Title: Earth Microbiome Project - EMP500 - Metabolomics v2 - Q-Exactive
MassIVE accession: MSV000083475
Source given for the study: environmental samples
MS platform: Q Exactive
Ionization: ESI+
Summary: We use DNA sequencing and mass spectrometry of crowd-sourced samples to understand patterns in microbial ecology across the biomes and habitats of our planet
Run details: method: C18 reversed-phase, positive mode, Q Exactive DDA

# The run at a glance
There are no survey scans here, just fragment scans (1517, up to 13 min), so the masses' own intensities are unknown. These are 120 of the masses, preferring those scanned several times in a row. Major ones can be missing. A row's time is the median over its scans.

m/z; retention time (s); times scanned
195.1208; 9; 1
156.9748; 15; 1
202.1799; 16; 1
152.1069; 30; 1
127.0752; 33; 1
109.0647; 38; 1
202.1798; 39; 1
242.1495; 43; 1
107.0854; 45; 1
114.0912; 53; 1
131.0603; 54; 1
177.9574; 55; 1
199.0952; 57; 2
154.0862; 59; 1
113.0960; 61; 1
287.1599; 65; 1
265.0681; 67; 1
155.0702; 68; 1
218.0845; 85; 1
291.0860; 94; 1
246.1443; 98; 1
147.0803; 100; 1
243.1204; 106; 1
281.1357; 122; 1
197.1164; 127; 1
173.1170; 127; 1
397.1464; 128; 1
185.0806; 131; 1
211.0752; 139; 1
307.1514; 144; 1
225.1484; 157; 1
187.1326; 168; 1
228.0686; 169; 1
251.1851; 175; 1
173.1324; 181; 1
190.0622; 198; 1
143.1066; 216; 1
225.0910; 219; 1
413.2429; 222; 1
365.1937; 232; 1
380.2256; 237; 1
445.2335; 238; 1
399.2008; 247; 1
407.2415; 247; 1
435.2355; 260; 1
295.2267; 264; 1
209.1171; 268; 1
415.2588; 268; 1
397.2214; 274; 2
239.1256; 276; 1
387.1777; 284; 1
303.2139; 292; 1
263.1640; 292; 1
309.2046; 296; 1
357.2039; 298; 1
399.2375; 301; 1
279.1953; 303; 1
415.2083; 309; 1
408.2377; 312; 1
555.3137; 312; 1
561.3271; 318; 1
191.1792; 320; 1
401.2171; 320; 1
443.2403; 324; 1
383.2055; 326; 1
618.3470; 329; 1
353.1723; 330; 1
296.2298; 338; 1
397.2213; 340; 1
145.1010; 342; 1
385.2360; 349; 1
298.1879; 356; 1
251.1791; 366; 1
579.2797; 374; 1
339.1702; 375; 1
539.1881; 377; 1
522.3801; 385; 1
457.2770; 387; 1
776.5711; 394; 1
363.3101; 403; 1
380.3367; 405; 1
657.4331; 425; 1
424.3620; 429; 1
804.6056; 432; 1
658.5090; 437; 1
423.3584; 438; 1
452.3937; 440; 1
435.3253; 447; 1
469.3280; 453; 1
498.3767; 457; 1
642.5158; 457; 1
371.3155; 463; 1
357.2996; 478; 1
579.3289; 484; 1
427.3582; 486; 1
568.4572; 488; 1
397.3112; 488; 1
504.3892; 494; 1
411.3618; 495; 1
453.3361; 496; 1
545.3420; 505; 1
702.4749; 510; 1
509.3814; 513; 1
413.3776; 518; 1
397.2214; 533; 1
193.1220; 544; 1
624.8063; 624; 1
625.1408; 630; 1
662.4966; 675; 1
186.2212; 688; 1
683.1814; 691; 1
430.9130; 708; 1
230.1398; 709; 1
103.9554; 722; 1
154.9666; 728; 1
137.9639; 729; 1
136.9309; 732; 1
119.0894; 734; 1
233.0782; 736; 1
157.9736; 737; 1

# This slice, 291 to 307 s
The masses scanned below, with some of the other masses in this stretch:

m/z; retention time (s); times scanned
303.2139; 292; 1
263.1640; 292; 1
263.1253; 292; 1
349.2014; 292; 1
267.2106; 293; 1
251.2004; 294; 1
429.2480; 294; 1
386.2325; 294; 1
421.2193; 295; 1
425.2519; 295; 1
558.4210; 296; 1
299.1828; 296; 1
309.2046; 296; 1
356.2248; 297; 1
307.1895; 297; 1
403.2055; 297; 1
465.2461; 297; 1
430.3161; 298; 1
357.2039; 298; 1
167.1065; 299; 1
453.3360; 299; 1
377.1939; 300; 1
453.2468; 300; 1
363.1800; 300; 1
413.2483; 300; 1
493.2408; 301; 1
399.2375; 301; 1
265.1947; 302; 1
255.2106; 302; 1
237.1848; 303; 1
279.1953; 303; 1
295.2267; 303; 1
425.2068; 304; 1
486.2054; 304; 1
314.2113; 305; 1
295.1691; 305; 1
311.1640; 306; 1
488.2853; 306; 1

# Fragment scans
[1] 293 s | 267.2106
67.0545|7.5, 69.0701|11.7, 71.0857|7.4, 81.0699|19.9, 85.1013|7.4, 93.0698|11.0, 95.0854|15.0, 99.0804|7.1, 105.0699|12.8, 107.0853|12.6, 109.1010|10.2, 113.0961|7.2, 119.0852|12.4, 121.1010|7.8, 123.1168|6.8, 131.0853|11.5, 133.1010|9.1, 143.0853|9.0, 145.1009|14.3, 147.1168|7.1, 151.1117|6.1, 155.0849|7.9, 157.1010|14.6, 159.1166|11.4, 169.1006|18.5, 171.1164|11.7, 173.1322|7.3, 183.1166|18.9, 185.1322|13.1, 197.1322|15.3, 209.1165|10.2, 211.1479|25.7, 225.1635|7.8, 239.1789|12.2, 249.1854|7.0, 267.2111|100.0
The ion is C20H27+.
Peak formulas, by exact mass:
  67.0545 = C5H7+
  69.0701 = C5H9+
  71.0857 = C5H11+
  81.0699 = C6H9+
  85.1013 = C6H13+
  93.0698 = C7H9+
  95.0854 = C7H11+
  105.0699 = C8H9+
  107.0853 = C8H11+
  109.1010 = C8H13+
  119.0852 = C9H11+
  121.1010 = C9H13+
  123.1168 = C9H15+
  131.0853 = C10H11+
  133.1010 = C10H13+
  143.0853 = C11H11+
  145.1009 = C11H13+
  147.1168 = C11H15+
  155.0849 = C12H11+
  157.1010 = C12H13+
  159.1166 = C12H15+
  169.1006 = C13H13+ (C7H14 lost)
  171.1164 = C13H15+ (C7H12 lost)
  173.1322 = C13H17+ (C7H10 lost)
  183.1166 = C14H15+ (C6H12 lost)
  185.1322 = C14H17+ (C6H10 lost)
  197.1322 = C15H17+ (C5H10 lost)
  211.1479 = C16H19+ (C4H8 lost)
  225.1635 = C17H21+ (C3H6 lost)
  239.1789 = C18H23+ (C2H4 lost)
  267.2111 = C20H27+ (precursor)

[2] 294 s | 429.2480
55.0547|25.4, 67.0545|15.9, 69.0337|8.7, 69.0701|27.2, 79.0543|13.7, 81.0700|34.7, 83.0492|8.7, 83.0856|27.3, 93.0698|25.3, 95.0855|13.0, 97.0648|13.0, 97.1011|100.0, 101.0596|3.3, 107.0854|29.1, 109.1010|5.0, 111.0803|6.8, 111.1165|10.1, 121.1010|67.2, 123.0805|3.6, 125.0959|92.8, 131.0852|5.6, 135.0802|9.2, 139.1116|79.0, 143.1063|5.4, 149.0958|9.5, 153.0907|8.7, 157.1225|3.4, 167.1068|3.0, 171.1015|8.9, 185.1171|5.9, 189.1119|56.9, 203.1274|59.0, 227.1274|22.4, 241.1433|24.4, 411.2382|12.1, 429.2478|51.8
The ion is C22H37O8+.
Peak formulas, by exact mass:
  55.0547 = C4H7+
  67.0545 = C5H7+
  69.0337 = C4H5O+
  69.0701 = C5H9+
  79.0543 = C6H7+
  81.0700 = C6H9+
  83.0492 = C5H7O+
  83.0856 = C6H11+
  93.0698 = C7H9+
  95.0855 = C7H11+
  97.0648 = C6H9O+
  97.1011 = C7H13+
  107.0854 = C8H11+
  109.1010 = C8H13+
  111.0803 = C7H11O+
  111.1165 = C8H15+
  121.1010 = C9H13+
  125.0959 = C8H13O+
  131.0852 = C10H11+
  135.0802 = C9H11O+
  139.1116 = C9H15O+
  143.1063 = C8H15O2+
  149.0958 = C10H13O+
  153.0907 = C9H13O2+
  171.1015 = C9H15O3+
  185.1171 = C10H17O3+
  189.1119 = C9H17O4+
  203.1274 = C10H19O4+
  227.1274 = C12H19O4+
  241.1433 = C13H21O4+
  411.2382 = C22H35O7+ (H2O lost)
  429.2478 = C22H37O8+ (precursor)

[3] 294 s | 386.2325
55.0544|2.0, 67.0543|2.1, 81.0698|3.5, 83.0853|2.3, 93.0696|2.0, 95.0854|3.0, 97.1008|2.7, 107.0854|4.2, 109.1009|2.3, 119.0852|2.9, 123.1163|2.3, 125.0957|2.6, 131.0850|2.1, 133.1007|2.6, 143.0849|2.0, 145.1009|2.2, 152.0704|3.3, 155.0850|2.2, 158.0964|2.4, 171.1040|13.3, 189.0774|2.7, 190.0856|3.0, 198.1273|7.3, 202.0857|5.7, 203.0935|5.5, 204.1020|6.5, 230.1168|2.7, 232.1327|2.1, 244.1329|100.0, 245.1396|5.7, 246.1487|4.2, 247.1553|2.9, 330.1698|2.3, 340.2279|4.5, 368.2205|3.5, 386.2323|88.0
The ion is C23H32NO4+.
Peak formulas, by exact mass:
  107.0854 = C8H11+
  171.1040 = C12H13N+•
  198.1273 = C14H16N+
  202.0857 = C12H12NO2+
  204.1020 = C12H14NO2+
  244.1329 = C15H18NO2+
  246.1487 = C15H20NO2+
  386.2323 = C23H32NO4+ (precursor)

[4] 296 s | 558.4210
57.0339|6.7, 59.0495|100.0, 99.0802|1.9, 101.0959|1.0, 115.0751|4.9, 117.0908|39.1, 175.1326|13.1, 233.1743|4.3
[M+NH4]+ of C27H56O10: PPG (9), CC(O)COC(C)COC(C)COC(C)COC(C)COC(C)COC(C)COC(C)COC(C)CO. Likely class: Organooxygen compounds.
Structure candidates for C27H56O10 [M+NH4]+, most likely first:
  97% PPG (9), CC(O)COC(C)COC(C)COC(C)COC(C)COC(C)COC(C)COC(C)COC(C)CO
  3% none of these
Peak formulas, by exact mass:
  57.0339 = C3H5O+
  59.0495 = C3H7O+
  115.0751 = C6H11O2+
  117.0908 = C6H13O2+
  175.1326 = C9H19O3+
  233.1743 = C12H25O4+

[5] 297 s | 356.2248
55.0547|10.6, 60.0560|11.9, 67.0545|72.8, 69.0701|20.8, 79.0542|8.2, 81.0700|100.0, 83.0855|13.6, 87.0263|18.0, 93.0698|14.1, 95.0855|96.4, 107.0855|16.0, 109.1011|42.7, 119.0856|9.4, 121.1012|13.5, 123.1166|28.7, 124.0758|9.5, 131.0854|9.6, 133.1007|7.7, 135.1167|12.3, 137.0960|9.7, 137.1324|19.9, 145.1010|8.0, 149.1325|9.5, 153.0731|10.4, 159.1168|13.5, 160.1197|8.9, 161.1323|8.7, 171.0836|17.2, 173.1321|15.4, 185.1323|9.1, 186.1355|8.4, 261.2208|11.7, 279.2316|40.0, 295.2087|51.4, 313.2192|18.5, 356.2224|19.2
The ion is C19H34NO3S+.
Peak formulas, by exact mass:
  55.0547 = C4H7+
  67.0545 = C5H7+
  69.0701 = C5H9+
  79.0542 = C6H7+
  81.0700 = C6H9+
  83.0855 = C6H11+
  87.0263 = C4H7S+
  93.0698 = C7H9+
  95.0855 = C7H11+
  107.0855 = C8H11+
  109.1011 = C8H13+
  119.0856 = C9H11+
  121.1012 = C9H13+
  123.1166 = C9H15+
  124.0758 = C7H10NO+
  131.0854 = C10H11+
  133.1007 = C10H13+
  135.1167 = C10H15+
  137.0960 = C9H13O+
  137.1324 = C10H17+
  145.1010 = C11H13+
  149.1325 = C11H17+
  153.0731 = C9H13S+
  159.1168 = C12H15+
  161.1323 = C12H17+
  171.0836 = C9H15OS+
  173.1321 = C13H17+
  185.1323 = C14H17+
  261.2208 = C18H29O+ (CH5NO2S lost)
  279.2316 = C18H31O2+ (CH3NOS lost)
  295.2087 = C18H31OS+ (CH3NO2 lost)
  313.2192 = C18H33O2S+ (HNCO lost)
  356.2224 = C19H34NO3S+ (precursor)

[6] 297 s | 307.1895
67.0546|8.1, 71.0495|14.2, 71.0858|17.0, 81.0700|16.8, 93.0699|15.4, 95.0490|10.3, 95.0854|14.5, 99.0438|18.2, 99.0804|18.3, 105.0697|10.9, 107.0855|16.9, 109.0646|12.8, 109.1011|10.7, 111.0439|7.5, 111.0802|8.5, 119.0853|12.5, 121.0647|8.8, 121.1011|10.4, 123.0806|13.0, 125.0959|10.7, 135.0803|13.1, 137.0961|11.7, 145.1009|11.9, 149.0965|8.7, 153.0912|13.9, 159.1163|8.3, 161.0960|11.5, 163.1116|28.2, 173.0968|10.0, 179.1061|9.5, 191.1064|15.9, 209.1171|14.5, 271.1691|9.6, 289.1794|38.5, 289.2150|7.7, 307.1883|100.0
The ion is C18H27O4+.
Peak formulas, by exact mass:
  67.0546 = C5H7+
  71.0495 = C4H7O+
  71.0858 = C5H11+
  81.0700 = C6H9+
  93.0699 = C7H9+
  95.0490 = C6H7O+
  95.0854 = C7H11+
  99.0438 = C5H7O2+
  99.0804 = C6H11O+
  105.0697 = C8H9+
  107.0855 = C8H11+
  109.0646 = C7H9O+
  109.1011 = C8H13+
  111.0439 = C6H7O2+
  111.0802 = C7H11O+
  119.0853 = C9H11+
  121.0647 = C8H9O+
  121.1011 = C9H13+
  123.0806 = C8H11O+
  125.0959 = C8H13O+
  135.0803 = C9H11O+
  137.0961 = C9H13O+
  145.1009 = C11H13+
  149.0965 = C10H13O+
  153.0912 = C9H13O2+
  159.1163 = C12H15+
  161.0960 = C11H13O+
  163.1116 = C11H15O+
  173.0968 = C12H13O+
  179.1061 = C11H15O2+
  191.1064 = C12H15O2+
  209.1171 = C12H17O3+ (C6H10O lost)
  271.1691 = C18H23O2+ (2 H2O lost)
  289.1794 = C18H25O3+ (H2O lost)
  307.1883 = C18H27O4+ (precursor)

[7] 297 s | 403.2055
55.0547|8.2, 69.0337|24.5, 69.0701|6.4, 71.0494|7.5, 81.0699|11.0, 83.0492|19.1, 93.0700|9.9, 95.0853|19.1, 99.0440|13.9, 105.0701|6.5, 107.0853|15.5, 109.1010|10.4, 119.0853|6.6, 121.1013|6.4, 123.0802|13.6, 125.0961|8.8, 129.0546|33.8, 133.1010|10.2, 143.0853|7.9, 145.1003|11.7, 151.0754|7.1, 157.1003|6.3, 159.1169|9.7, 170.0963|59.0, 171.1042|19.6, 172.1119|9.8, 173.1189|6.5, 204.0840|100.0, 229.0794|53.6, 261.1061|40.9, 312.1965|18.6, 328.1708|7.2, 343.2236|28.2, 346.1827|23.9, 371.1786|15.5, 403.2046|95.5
Ranked ion formulas (unconfirmed): C22H31N2O3S+ 0.23. Losses from the precursor: CH4O to 371.1786. Small ions: 172.1119 C12H14N+, 170.0963 C12H12N+, 159.1169 C12H15+, 151.0754 C9H11O2+, 143.0853 C11H11+, 133.1010 C10H13+, 129.0546 C6H9O3+, 125.0961 C8H13O+, 123.0802 C8H11O+, 121.1013 C9H13+, 119.0853 C9H11+, 109.1010 C8H13+, 107.0853 C8H11+, 105.0701 C8H9+, 99.0440 C5H7O2+, 95.0853 C7H11+, 93.0700 C7H9+, 83.0492 C5H7O+, 81.0699 C6H9+, 71.0494 C4H7O+, 69.0701 C5H9+, 69.0337 C4H5O+.

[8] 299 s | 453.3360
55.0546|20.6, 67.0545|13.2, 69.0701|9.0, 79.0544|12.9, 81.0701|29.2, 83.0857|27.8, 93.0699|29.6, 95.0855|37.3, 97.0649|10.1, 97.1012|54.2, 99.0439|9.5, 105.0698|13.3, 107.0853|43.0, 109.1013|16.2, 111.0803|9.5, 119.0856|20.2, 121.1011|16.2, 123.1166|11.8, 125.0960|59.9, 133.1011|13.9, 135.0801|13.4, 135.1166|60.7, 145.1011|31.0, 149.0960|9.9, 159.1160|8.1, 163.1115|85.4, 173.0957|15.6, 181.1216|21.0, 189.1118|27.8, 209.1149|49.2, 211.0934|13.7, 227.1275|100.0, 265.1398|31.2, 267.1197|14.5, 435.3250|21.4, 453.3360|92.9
Ion formula probably C30H45O3+.
Peak formulas, by exact mass:
  55.0546 = C4H7+
  67.0545 = C5H7+
  69.0701 = C5H9+
  79.0544 = C6H7+
  81.0701 = C6H9+
  83.0857 = C6H11+
  93.0699 = C7H9+
  95.0855 = C7H11+
  97.0649 = C6H9O+
  97.1012 = C7H13+
  99.0439 = C5H7O2+
  105.0698 = C8H9+
  107.0853 = C8H11+
  109.1013 = C8H13+
  111.0803 = C7H11O+
  119.0856 = C9H11+
  121.1011 = C9H13+
  123.1166 = C9H15+
  125.0960 = C8H13O+
  133.1011 = C10H13+
  135.0801 = C9H11O+
  135.1166 = C10H15+
  145.1011 = C11H13+
  149.0960 = C10H13O+
  159.1160 = C12H15+
  163.1115 = C11H15O+
  173.0957 = C12H13O+
  181.1216 = C11H17O2+
  435.3250 = C30H43O2+ (H2O lost)
  453.3360 = C30H45O3+ (precursor)

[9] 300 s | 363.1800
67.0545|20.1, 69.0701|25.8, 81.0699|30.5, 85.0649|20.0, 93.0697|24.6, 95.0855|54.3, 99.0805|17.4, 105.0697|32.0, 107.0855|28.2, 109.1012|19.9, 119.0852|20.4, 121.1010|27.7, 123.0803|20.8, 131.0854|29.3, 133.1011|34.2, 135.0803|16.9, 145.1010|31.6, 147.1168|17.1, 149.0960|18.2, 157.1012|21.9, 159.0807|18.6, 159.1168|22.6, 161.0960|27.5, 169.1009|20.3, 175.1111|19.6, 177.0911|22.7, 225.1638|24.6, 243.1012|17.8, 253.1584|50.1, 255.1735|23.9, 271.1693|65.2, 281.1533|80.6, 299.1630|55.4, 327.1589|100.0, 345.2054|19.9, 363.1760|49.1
Likely formula C20H26O6 ([M+H]+, ion C20H27O6+).
Peak formulas, by exact mass:
  67.0545 = C5H7+
  69.0701 = C5H9+
  81.0699 = C6H9+
  85.0649 = C5H9O+
  93.0697 = C7H9+
  95.0855 = C7H11+
  99.0805 = C6H11O+
  105.0697 = C8H9+
  107.0855 = C8H11+
  109.1012 = C8H13+
  119.0852 = C9H11+
  121.1010 = C9H13+
  123.0803 = C8H11O+
  131.0854 = C10H11+
  133.1011 = C10H13+
  135.0803 = C9H11O+
  145.1010 = C11H13+
  147.1168 = C11H15+
  149.0960 = C10H13O+
  157.1012 = C12H13+
  159.0807 = C11H11O+
  159.1168 = C12H15+
  161.0960 = C11H13O+
  169.1009 = C13H13+
  175.1111 = C12H15O+
  177.0911 = C11H13O2+
  225.1638 = C17H21+
  243.1012 = C15H15O3+
  253.1584 = C18H21O+
  255.1735 = C18H23O+
  271.1693 = C18H23O2+ (C2H4O4 lost)
  281.1533 = C19H21O2+
  299.1630 = C19H23O3+ (CH2O2 + H2O lost)
  327.1589 = C20H23O4+ (2 H2O lost)
  363.1760 = C20H27O6+ (precursor)

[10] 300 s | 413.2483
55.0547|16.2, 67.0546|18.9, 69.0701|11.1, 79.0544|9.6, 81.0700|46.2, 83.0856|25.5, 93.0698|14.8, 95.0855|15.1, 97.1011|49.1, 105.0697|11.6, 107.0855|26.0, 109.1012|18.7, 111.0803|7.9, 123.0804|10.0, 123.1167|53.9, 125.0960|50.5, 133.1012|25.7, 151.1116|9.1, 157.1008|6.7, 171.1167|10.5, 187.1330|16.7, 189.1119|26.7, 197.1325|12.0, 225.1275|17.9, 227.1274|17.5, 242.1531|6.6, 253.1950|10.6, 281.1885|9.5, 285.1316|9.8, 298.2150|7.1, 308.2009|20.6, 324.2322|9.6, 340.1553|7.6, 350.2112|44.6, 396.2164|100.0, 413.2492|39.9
Small ions: 171.1167 C13H15+, 157.1008 C12H13+, 151.1116 C10H15O+, 133.1012 C10H13+, 125.0960 C8H13O+, 123.1167 C9H15+, 123.0804 C8H11O+, 111.0803 C7H11O+, 109.1012 C8H13+, 107.0855 C8H11+, 105.0697 C8H9+, 97.1011 C7H13+, 95.0855 C7H11+, 93.0698 C7H9+, 83.0856 C6H11+, 81.0700 C6H9+, 79.0544 C6H7+, 69.0701 C5H9+, 67.0546 C5H7+.

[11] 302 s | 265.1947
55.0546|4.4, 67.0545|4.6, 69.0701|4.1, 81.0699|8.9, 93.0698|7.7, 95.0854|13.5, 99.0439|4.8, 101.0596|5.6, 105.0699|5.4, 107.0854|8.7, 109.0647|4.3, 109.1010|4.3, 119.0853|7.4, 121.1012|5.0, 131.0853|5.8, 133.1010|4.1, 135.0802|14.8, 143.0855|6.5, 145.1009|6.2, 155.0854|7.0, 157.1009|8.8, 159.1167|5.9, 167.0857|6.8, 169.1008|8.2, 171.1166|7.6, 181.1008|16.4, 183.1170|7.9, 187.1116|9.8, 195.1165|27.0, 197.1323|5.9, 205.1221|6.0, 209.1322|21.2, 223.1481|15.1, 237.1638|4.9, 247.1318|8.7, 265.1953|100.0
The ion is C20H25+.
Peak formulas, by exact mass:
  55.0546 = C4H7+
  67.0545 = C5H7+
  69.0701 = C5H9+
  81.0699 = C6H9+
  93.0698 = C7H9+
  95.0854 = C7H11+
  105.0699 = C8H9+
  107.0854 = C8H11+
  109.1010 = C8H13+
  119.0853 = C9H11+
  121.1012 = C9H13+
  131.0853 = C10H11+
  133.1010 = C10H13+
  143.0855 = C11H11+
  145.1009 = C11H13+
  155.0854 = C12H11+
  157.1009 = C12H13+
  159.1167 = C12H15+
  167.0857 = C13H11+ (C7H14 lost)
  169.1008 = C13H13+ (C7H12 lost)
  171.1166 = C13H15+ (C7H10 lost)
  181.1008 = C14H13+ (C6H12 lost)
  183.1170 = C14H15+ (C6H10 lost)
  195.1165 = C15H15+ (C5H10 lost)
  197.1323 = C15H17+ (C5H8 lost)
  209.1322 = C16H17+ (C4H8 lost)
  223.1481 = C17H19+ (C3H6 lost)
  237.1638 = C18H21+ (C2H4 lost)
  265.1953 = C20H25+ (precursor)

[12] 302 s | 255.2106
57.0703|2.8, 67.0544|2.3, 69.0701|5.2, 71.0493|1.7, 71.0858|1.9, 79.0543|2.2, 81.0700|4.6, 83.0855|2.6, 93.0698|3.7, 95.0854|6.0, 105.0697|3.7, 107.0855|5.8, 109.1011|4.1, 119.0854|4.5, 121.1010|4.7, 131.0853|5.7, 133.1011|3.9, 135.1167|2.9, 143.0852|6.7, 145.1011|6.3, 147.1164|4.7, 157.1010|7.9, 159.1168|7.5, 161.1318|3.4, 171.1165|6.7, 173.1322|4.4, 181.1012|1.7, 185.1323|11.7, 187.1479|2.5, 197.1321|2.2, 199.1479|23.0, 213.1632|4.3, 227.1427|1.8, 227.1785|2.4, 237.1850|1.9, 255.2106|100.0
The ion is C19H27+.
Peak formulas, by exact mass:
  57.0703 = C4H9+
  67.0544 = C5H7+
  69.0701 = C5H9+
  71.0858 = C5H11+
  79.0543 = C6H7+
  81.0700 = C6H9+
  83.0855 = C6H11+
  93.0698 = C7H9+
  95.0854 = C7H11+
  105.0697 = C8H9+
  107.0855 = C8H11+
  109.1011 = C8H13+
  119.0854 = C9H11+
  121.1010 = C9H13+
  131.0853 = C10H11+
  133.1011 = C10H13+
  135.1167 = C10H15+
  143.0852 = C11H11+
  145.1011 = C11H13+
  147.1164 = C11H15+
  157.1010 = C12H13+ (C7H14 lost)
  159.1168 = C12H15+ (C7H12 lost)
  161.1318 = C12H17+ (C7H10 lost)
  171.1165 = C13H15+ (C6H12 lost)
  173.1322 = C13H17+ (C6H10 lost)
  185.1323 = C14H17+ (C5H10 lost)
  187.1479 = C14H19+ (C5H8 lost)
  197.1321 = C15H17+ (C4H10 lost)
  199.1479 = C15H19+ (C4H8 lost)
  213.1632 = C16H21+ (C3H6 lost)
  227.1785 = C17H23+ (C2H4 lost)
  255.2106 = C19H27+ (precursor)

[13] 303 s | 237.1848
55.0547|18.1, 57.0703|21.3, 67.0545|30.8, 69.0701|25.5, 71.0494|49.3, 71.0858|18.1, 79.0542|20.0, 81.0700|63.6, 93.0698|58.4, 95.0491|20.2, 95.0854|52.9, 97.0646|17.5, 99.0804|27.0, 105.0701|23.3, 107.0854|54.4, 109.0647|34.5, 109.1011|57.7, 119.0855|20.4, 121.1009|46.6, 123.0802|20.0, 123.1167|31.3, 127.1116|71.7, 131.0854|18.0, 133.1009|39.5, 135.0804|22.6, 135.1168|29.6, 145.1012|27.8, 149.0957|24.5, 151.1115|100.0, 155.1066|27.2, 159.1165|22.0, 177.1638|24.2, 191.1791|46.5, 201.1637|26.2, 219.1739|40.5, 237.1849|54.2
The ion is C15H25O2+.
Peak formulas, by exact mass:
  55.0547 = C4H7+
  57.0703 = C4H9+
  67.0545 = C5H7+
  69.0701 = C5H9+
  71.0494 = C4H7O+
  71.0858 = C5H11+
  79.0542 = C6H7+
  81.0700 = C6H9+
  93.0698 = C7H9+
  95.0491 = C6H7O+
  95.0854 = C7H11+
  97.0646 = C6H9O+
  99.0804 = C6H11O+
  105.0701 = C8H9+
  107.0854 = C8H11+
  109.0647 = C7H9O+
  109.1011 = C8H13+
  119.0855 = C9H11+
  121.1009 = C9H13+
  123.0802 = C8H11O+
  123.1167 = C9H15+
  127.1116 = C8H15O+
  133.1009 = C10H13+
  135.0804 = C9H11O+
  135.1168 = C10H15+
  149.0957 = C10H13O+ (C5H12O lost)
  151.1115 = C10H15O+ (C5H10O lost)
  155.1066 = C9H15O2+ (C6H10 lost)
  159.1165 = C12H15+
  177.1638 = C13H21+ (C2H4O2 lost)
  191.1791 = C14H23+ (CH2O2 lost)
  201.1637 = C15H21+ (2 H2O lost)
  219.1739 = C15H23O+ (H2O lost)
  237.1849 = C15H25O2+ (precursor)

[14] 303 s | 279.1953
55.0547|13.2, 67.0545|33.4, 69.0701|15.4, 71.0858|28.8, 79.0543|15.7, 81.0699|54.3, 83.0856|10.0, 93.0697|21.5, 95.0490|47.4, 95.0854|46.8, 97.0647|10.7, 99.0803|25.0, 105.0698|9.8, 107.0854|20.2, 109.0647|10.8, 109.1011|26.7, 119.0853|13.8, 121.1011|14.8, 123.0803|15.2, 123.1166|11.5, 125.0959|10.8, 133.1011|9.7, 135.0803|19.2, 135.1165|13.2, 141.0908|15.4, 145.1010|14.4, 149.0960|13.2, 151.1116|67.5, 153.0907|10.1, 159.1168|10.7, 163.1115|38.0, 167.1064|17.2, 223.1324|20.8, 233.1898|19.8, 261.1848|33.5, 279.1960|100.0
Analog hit: FA 18:3;O2 | [M+H-H2O]+ | delta -14.0157 | -CH2. Ion formula C17H27O3+. Treat the relationship as a lead only.
Peak formulas, by exact mass:
  55.0547 = C4H7+
  67.0545 = C5H7+
  69.0701 = C5H9+
  71.0858 = C5H11+
  79.0543 = C6H7+
  81.0699 = C6H9+
  83.0856 = C6H11+
  93.0697 = C7H9+
  95.0490 = C6H7O+
  95.0854 = C7H11+
  97.0647 = C6H9O+
  99.0803 = C6H11O+
  105.0698 = C8H9+
  107.0854 = C8H11+
  109.0647 = C7H9O+
  109.1011 = C8H13+
  119.0853 = C9H11+
  121.1011 = C9H13+
  123.0803 = C8H11O+
  125.0959 = C8H13O+
  133.1011 = C10H13+
  135.0803 = C9H11O+
  135.1165 = C10H15+
  145.1010 = C11H13+
  149.0960 = C10H13O+
  151.1116 = C10H15O+
  153.0907 = C9H13O2+
  159.1168 = C12H15+
  163.1115 = C11H15O+
  223.1324 = C13H19O3+ (C4H8 lost)
  261.1848 = C17H25O2+ (H2O lost)
  279.1960 = C17H27O3+ (precursor)

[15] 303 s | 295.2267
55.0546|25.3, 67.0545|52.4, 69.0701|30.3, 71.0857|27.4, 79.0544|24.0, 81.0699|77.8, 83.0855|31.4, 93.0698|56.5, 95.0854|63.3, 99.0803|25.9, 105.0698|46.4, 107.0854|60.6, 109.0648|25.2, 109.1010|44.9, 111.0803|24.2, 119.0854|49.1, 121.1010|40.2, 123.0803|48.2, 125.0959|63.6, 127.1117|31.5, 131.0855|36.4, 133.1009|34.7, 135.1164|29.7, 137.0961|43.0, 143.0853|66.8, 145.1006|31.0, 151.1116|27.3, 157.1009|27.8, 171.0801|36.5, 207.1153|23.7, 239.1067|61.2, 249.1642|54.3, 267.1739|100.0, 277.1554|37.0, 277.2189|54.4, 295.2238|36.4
The ion is C18H31O3+.
Peak formulas, by exact mass:
  55.0546 = C4H7+
  67.0545 = C5H7+
  69.0701 = C5H9+
  71.0857 = C5H11+
  79.0544 = C6H7+
  81.0699 = C6H9+
  83.0855 = C6H11+
  93.0698 = C7H9+
  95.0854 = C7H11+
  99.0803 = C6H11O+
  105.0698 = C8H9+
  107.0854 = C8H11+
  109.0648 = C7H9O+
  109.1010 = C8H13+
  111.0803 = C7H11O+
  119.0854 = C9H11+
  121.1010 = C9H13+
  123.0803 = C8H11O+
  125.0959 = C8H13O+
  127.1117 = C8H15O+
  131.0855 = C10H11+
  133.1009 = C10H13+
  135.1164 = C10H15+
  137.0961 = C9H13O+
  143.0853 = C11H11+
  145.1006 = C11H13+
  151.1116 = C10H15O+
  157.1009 = C12H13+
  295.2238 = C18H31O3+ (precursor)

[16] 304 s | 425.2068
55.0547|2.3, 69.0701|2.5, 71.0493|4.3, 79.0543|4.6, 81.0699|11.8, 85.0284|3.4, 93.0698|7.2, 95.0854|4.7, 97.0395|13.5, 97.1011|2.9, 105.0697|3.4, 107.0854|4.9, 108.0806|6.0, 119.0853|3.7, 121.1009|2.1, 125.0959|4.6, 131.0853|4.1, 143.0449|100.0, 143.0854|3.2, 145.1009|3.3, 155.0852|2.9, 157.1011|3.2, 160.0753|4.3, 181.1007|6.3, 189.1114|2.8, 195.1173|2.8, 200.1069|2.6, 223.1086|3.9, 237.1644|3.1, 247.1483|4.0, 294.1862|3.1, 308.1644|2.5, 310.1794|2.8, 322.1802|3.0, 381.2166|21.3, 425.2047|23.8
Ranked ion formulas (unconfirmed): C24H29N2O5+ 0.81. The first would be C24H28N2O5 as [M+H]+. Under C24H29N2O5+: assigned ions: 381.2166 C23H29N2O3+, 181.1007 C14H13+, 160.0753 C10H10NO+, 143.0449 C5H7N2O3+, 131.0853 C10H11+, 125.0959 C8H13O+, 108.0806 C7H10N+, 107.0854 C8H11+, 97.0395 C4H5N2O+, 95.0854 C7H11+, 93.0698 C7H9+, 81.0699 C6H9+, 79.0543 C6H7+, 71.0493 C4H7O+. Losses from the precursor: CO2 to 381.2166.

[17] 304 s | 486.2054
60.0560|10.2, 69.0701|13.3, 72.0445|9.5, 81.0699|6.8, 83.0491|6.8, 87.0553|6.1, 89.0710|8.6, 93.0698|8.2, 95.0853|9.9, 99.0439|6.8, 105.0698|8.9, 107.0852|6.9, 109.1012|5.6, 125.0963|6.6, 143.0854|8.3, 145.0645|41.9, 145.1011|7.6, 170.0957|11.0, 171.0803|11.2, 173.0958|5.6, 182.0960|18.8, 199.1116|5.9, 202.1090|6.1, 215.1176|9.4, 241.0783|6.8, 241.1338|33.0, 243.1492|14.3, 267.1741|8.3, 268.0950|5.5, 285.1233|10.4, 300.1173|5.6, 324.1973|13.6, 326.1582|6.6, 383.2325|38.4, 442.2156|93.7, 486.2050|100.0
Ranked ion formulas (unconfirmed): C25H32N3O5S+ 0.75. The first would be C25H31N3O5S as [M+H]+. Under C25H32N3O5S+: assigned ions: 442.2156 C24H32N3O3S+, 383.2325 C23H31N2O3+, 285.1233 C16H17N2O3+, 268.0950 C8H18N3O5S+, 243.1492 C15H19N2O+, 241.1338 C15H17N2O+, 241.0783 C14H13N2S+, 215.1176 C13H15N2O+, 199.1116 C14H15O+, 173.0958 C12H13O+, 171.0803 C12H11O+, 170.0957 C12H12N+, 145.1011 C11H13+, 145.0645 C10H9O+, 143.0854 C11H11+, 125.0963 C8H13O+, 109.1012 C8H13+, 107.0852 C8H11+, 105.0698 C8H9+, 99.0439 C5H7O2+, 95.0853 C7H11+, 93.0698 C7H9+, 89.0710 C3H9N2O+, 87.0553 C3H7N2O+, 83.0491 C5H7O+, 81.0699 C6H9+, 72.0445 C3H6NO+, 69.0701 C5H9+. Losses from the precursor: CO2 to 442.2156.

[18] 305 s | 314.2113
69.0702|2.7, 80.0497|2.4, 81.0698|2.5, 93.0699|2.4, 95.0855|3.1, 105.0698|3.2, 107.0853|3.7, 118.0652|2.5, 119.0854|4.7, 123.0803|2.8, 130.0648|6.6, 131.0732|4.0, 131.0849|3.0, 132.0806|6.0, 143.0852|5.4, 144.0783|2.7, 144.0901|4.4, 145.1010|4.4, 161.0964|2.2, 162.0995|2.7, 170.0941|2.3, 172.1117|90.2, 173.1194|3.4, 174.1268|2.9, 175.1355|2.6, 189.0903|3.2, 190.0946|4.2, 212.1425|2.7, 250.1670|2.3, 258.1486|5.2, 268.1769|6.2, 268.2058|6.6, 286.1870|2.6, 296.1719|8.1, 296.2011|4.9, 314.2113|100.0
The ion is C20H28NO2+.
Peak formulas, by exact mass:
  107.0853 = C8H11+
  119.0854 = C9H11+
  130.0648 = C9H8N+
  132.0806 = C9H10N+
  143.0852 = C11H11+
  145.1010 = C11H13+
  172.1117 = C12H14N+
  258.1486 = C16H20NO2+ (C4H8 lost)
  268.2058 = C19H26N+ (CH2O2 lost)
  296.2011 = C20H26NO+ (H2O lost)
  314.2113 = C20H28NO2+ (precursor)

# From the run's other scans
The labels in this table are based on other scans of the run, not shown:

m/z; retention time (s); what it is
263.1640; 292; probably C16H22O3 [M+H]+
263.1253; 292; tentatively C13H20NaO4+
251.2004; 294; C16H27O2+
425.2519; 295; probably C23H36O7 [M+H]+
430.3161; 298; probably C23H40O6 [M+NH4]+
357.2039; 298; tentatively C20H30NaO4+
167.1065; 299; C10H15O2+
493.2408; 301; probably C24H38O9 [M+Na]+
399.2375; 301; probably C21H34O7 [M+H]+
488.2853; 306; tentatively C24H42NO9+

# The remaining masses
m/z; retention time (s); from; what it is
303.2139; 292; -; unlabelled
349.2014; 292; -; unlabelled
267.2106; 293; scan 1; C20H27+
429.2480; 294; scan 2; C22H37O8+
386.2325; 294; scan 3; C23H32NO4+
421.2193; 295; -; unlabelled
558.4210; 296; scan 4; PPG (9), C27H56O10 [M+NH4]+, usually a lab contaminant
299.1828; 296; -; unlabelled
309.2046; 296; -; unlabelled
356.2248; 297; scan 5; C19H34NO3S+
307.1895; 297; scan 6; C18H27O4+
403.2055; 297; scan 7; unlabelled
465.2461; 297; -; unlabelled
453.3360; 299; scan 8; tentatively C30H45O3+
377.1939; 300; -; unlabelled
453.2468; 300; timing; probably [M+H-H2O]+ of the molecule that gives 493.2408 (C24H38O9)
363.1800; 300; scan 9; probably C20H26O6 [M+H]+
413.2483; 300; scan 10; unlabelled
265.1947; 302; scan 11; C20H25+
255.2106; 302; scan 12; C19H27+
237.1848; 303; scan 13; C15H25O2+
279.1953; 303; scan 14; C17H27O3+
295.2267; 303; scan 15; C18H31O3+
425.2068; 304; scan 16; unlabelled
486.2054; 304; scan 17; unlabelled
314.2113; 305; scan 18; C20H28NO2+
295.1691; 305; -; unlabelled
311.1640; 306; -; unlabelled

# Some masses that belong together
- At 301 s, 2 masses probably come from one molecule, C24H38O9: 493.2408 [M+Na]+ and 453.2468 [M+H-H2O]+.